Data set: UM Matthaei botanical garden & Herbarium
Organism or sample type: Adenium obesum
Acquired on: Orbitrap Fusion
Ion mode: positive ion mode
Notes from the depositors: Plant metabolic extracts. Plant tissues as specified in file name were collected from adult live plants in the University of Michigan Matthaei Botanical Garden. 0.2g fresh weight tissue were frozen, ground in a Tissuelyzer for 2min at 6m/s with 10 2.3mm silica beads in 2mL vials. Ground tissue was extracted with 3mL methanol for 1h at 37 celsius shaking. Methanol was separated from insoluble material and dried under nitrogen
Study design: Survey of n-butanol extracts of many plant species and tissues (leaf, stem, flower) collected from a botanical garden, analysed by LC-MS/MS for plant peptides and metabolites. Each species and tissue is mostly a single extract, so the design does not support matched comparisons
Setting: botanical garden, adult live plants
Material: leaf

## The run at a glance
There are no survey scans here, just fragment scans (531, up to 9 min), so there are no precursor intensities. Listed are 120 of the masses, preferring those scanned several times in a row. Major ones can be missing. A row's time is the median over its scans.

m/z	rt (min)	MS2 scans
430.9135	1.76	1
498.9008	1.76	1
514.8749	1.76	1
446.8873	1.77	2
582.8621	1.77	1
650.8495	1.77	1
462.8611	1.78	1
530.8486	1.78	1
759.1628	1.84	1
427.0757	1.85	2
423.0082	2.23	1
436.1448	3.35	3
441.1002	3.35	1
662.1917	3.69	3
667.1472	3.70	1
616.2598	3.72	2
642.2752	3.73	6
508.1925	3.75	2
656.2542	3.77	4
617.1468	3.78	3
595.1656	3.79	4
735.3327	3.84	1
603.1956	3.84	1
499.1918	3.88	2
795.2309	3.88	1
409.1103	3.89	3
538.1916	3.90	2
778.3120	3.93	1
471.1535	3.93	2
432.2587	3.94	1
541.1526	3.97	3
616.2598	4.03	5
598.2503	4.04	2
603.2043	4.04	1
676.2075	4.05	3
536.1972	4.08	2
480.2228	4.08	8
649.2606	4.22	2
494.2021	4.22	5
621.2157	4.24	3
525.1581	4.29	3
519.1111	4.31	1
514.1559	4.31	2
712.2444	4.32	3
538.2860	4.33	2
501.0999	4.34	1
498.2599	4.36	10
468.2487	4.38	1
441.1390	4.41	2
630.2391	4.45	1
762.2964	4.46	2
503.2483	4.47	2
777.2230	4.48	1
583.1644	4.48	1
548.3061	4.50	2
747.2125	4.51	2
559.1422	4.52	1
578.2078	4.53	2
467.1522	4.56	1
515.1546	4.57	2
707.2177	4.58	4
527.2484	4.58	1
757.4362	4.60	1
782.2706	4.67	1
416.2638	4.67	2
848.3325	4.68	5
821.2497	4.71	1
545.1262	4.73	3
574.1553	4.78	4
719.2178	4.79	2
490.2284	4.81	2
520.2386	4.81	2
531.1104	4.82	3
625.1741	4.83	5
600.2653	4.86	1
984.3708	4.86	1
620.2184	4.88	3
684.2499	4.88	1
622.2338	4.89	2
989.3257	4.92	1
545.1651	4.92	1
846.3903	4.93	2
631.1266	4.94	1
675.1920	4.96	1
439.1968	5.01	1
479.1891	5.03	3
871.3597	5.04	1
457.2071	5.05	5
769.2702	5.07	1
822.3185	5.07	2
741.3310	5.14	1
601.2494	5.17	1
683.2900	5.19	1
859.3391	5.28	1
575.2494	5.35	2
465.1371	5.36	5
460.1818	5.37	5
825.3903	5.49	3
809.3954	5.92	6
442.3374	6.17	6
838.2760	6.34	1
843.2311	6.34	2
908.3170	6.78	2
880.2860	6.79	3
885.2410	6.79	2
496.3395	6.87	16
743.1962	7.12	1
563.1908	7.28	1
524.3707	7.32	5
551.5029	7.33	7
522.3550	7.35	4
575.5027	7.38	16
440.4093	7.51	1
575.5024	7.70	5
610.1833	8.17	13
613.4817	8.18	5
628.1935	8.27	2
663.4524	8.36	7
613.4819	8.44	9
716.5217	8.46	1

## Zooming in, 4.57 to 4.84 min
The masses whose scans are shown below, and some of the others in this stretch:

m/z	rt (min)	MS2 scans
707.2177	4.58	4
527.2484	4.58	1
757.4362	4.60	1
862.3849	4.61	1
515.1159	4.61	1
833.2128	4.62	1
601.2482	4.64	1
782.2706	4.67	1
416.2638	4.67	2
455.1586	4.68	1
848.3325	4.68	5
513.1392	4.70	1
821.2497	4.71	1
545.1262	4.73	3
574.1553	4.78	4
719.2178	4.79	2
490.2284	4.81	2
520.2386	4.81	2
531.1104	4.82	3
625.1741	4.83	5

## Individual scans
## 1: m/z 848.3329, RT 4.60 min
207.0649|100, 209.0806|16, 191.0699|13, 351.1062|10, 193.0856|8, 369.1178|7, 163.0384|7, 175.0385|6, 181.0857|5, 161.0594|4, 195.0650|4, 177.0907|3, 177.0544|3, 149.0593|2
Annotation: C41H54NO18+; most likely C41H50O18 as [M+NH4]+. No structure assigned.
Peak formulas, by exact mass:
- 161.0594 C10H9O2+
- 163.0384 C9H7O3+
- 175.0385 C10H7O3+
- 181.0857 C10H13O3+
- 191.0699 C11H11O3+
- 193.0856 C11H13O3+
- 207.0649 C11H11O4+
- 209.0806 C11H13O4+
- 351.1062 C17H19O8+
- 369.1178 C17H21O9+

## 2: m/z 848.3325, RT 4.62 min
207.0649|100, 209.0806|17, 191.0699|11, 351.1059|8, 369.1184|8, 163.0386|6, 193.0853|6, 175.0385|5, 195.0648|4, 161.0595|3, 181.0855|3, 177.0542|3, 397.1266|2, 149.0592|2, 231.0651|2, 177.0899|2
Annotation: C41H54NO18+; most likely C41H50O18 as [M+NH4]+. No structure assigned.
Peak formulas, by exact mass:
- 163.0386 C9H7O3+
- 175.0385 C10H7O3+
- 191.0699 C11H11O3+
- 193.0853 C11H13O3+
- 207.0649 C11H11O4+
- 209.0806 C11H13O4+
- 369.1184 C17H21O9+

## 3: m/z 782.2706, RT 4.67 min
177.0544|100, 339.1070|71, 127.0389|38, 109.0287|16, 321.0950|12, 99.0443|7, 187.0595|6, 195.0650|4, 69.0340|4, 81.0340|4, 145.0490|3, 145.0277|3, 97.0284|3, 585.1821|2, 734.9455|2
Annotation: C32H48NO21+; most likely C32H44O21 as [M+NH4]+. No structure assigned. Class: Cinnamic acids and derivatives.
Peak formulas, by exact mass:
- 99.0443 C5H7O2+
- 109.0287 C6H5O2+
- 127.0389 C6H7O3+
- 177.0544 C10H9O3+
- 187.0595 C8H11O5+
- 195.0650 C10H11O4+
- 339.1070 C16H19O8+

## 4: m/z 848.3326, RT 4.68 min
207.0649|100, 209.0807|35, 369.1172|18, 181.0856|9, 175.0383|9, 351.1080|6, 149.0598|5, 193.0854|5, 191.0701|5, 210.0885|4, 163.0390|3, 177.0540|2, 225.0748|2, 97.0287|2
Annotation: C41H54NO18+; most likely C41H50O18 as [M+NH4]+. No structure assigned.
Peak formulas, by exact mass:
- 149.0598 C9H9O2+
- 175.0383 C10H7O3+
- 181.0856 C10H13O3+
- 191.0701 C11H11O3+
- 193.0854 C11H13O3+
- 207.0649 C11H11O4+
- 209.0807 C11H13O4+
- 351.1080 C17H19O8+
- 369.1172 C17H21O9+

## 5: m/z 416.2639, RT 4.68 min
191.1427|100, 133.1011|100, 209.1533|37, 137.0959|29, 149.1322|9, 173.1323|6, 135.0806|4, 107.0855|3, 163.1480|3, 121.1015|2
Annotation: C21H38NO7+; most likely C21H34O7 as [M+NH4]+. No structure assigned.
Peak formulas, by exact mass:
- 133.1011 C10H13+
- 137.0959 C9H13O+
- 149.1322 C11H17+
- 173.1323 C13H17+
- 191.1427 C13H19O+
- 209.1533 C13H21O2+

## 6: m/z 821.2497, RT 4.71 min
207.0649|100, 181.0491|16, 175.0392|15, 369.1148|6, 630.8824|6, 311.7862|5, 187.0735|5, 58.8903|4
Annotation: Best ion formula, uncertain: C38H45O20+.
Peak formulas, by exact mass:
- 175.0392 C10H7O3+
- 181.0491 C9H9O4+
- 207.0649 C11H11O4+

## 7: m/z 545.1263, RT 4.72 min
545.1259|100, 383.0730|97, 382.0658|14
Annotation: The ion is C24H26NaO13+. Class: Flavonoids.
Peak formulas, by exact mass:
- 382.0658 C18H15NaO8+•
- 383.0730 C18H16NaO8+
- 545.1259 C24H26NaO13+ (precursor)
Possible structures for C24H26O13 [M+Na]+ (probability):
- Iridin, COc1cc(-c2coc3cc(OC4OC(CO)C(O)C(O)C4O)c(OC)c(O)c3c2=O)cc(O)c1OC (14%)
- chrysosplenoside A, COc1cc(O)c2c(=O)c(OC)c(-c3cc(O)c(OC)cc3OC3OC(CO)C(O)C(O)C3O)oc2c1 (5%)
- Tridaxidone, COc1ccc(-c2oc3cc(OC4OC(CO)C(O)C(O)C4O)c(OC)c(O)c3c(=O)c2OC)c(O)c1 (5%)
- not listed (76%)

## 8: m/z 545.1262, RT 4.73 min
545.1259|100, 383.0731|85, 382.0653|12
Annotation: The ion is C24H26NaO13+. Class: Flavonoids.
Peak formulas, by exact mass:
- 382.0653 C18H15NaO8+•
- 383.0731 C18H16NaO8+
- 545.1259 C24H26NaO13+ (precursor)
Possible structures for C24H26O13 [M+Na]+ (probability):
- Iridin, COc1cc(-c2coc3cc(OC4OC(CO)C(O)C(O)C4O)c(OC)c(O)c3c2=O)cc(O)c1OC (14%)
- chrysosplenoside A, COc1cc(O)c2c(=O)c(OC)c(-c3cc(O)c(OC)cc3OC3OC(CO)C(O)C(O)C3O)oc2c1 (5%)
- Tridaxidone, COc1ccc(-c2oc3cc(OC4OC(CO)C(O)C(O)C4O)c(OC)c(O)c3c(=O)c2OC)c(O)c1 (5%)
- not listed (76%)

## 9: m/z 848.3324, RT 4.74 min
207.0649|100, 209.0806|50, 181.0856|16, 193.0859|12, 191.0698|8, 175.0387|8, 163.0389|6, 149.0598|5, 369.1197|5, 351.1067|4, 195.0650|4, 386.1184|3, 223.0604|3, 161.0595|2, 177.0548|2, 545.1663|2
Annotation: C41H54NO18+; most likely C41H50O18 as [M+NH4]+. No structure assigned.
Peak formulas, by exact mass:
- 149.0598 C9H9O2+
- 163.0389 C9H7O3+
- 175.0387 C10H7O3+
- 181.0856 C10H13O3+
- 191.0698 C11H11O3+
- 193.0859 C11H13O3+
- 195.0650 C10H11O4+
- 207.0649 C11H11O4+
- 209.0806 C11H13O4+
- 351.1067 C17H19O8+
- 369.1197 C17H21O9+

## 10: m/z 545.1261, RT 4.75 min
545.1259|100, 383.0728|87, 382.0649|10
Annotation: C24H26NaO13+; most likely C24H26O13 as [M+Na]+. No structure assigned. Class: Flavonoids.
Peak formulas, by exact mass:
- 382.0649 C18H15NaO8+•
- 383.0728 C18H16NaO8+
- 545.1259 C24H26NaO13+ (precursor)
Possible structures for C24H26O13 [M+Na]+ (probability):
- Iridin, COc1cc(-c2coc3cc(OC4OC(CO)C(O)C(O)C4O)c(OC)c(O)c3c2=O)cc(O)c1OC (49%)
- chrysosplenoside A, COc1cc(O)c2c(=O)c(OC)c(-c3cc(O)c(OC)cc3OC3OC(CO)C(O)C(O)C3O)oc2c1 (10%)
- Tridaxidone, COc1ccc(-c2oc3cc(OC4OC(CO)C(O)C(O)C4O)c(OC)c(O)c3c(=O)c2OC)c(O)c1 (7%)
- COc1cc(O)c2c(=O)c(OC)c(-c3cc(OC)c(O)c(OC4OC(CO)C(O)C(O)C4O)c3)oc2c1 (3%)
- not listed (31%)

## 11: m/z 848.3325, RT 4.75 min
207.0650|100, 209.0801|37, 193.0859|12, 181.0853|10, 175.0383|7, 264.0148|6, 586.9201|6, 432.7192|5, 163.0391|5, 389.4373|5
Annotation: C41H54NO18+; most likely C41H50O18 as [M+NH4]+. No structure assigned.
Peak formulas, by exact mass:
- 163.0391 C9H7O3+
- 175.0383 C10H7O3+
- 181.0853 C10H13O3+
- 193.0859 C11H13O3+
- 207.0650 C11H11O4+
- 209.0801 C11H13O4+
- 264.0148 C11H6NO7+

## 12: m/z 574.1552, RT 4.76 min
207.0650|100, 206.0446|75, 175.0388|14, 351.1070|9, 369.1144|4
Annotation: C27H28NO13+; most likely C27H27NO13 as [M+H]+. No structure assigned. Class: Organooxygen compounds.
Peak formulas, by exact mass:
- 175.0388 C10H7O3+
- 206.0446 C10H8NO4+
- 207.0650 C11H11O4+
- 351.1070 C17H19O8+
- 369.1144 C24H17O4+

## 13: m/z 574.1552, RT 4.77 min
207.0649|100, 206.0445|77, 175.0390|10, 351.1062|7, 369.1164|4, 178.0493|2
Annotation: C27H28NO13+; most likely C27H27NO13 as [M+H]+. No structure assigned. Class: Organooxygen compounds.
Peak formulas, by exact mass:
- 175.0390 C10H7O3+
- 206.0445 C10H8NO4+
- 207.0649 C11H11O4+
- 351.1062 C17H19O8+
- 369.1164 C17H21O9+

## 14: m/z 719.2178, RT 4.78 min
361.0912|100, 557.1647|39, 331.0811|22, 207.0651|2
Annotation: C34H39O17+; most likely C34H38O17 as [M+H]+. No structure assigned.
Peak formulas, by exact mass:
- 331.0811 C17H15O7+
- 361.0912 C18H17O8+
- 557.1647 C28H29O12+

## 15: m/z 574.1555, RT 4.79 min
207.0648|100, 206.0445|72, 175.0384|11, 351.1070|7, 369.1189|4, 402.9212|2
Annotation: C27H28NO13+; most likely C27H27NO13 as [M+H]+. No structure assigned. Class: Organooxygen compounds.
Peak formulas, by exact mass:
- 175.0384 C10H7O3+
- 206.0445 C10H8NO4+
- 207.0648 C11H11O4+
- 351.1070 C17H19O8+

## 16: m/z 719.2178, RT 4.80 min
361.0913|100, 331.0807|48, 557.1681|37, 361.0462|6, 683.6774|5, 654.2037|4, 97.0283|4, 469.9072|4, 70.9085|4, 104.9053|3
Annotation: The ion is C34H39O17+.
Peak formulas, by exact mass:
- 97.0283 C5H5O2+
- 331.0807 C17H15O7+
- 361.0913 C18H17O8+
- 557.1681 C28H29O12+

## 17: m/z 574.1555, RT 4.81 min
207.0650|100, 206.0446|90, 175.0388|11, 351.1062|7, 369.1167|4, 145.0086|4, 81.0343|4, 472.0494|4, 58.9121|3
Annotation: C27H28NO13+; most likely C27H27NO13 as [M+H]+. No structure assigned. Class: Organooxygen compounds.
Peak formulas, by exact mass:
- 175.0388 C10H7O3+
- 206.0446 C10H8NO4+
- 207.0650 C11H11O4+
- 351.1062 C17H19O8+
- 369.1167 C17H21O9+

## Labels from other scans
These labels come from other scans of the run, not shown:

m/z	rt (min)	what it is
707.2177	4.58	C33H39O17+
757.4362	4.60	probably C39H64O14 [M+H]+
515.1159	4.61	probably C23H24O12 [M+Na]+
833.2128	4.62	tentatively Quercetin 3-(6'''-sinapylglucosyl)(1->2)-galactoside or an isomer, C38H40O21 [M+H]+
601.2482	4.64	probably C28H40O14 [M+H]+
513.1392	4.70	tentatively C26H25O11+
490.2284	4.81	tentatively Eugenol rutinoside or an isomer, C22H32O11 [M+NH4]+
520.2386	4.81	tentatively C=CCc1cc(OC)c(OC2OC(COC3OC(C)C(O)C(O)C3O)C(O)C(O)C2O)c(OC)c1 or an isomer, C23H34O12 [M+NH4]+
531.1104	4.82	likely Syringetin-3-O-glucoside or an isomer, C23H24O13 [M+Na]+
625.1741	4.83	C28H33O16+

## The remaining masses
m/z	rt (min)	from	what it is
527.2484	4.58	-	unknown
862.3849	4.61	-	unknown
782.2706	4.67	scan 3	probably C32H44O21 [M+NH4]+
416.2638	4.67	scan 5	probably C21H34O7 [M+NH4]+
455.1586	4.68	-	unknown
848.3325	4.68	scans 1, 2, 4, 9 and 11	probably C41H50O18 [M+NH4]+
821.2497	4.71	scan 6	tentatively C38H45O20+
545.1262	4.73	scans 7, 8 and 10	probably C24H26O13 [M+Na]+
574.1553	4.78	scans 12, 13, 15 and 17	probably C27H27NO13 [M+H]+
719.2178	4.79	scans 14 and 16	probably C34H38O17 [M+H]+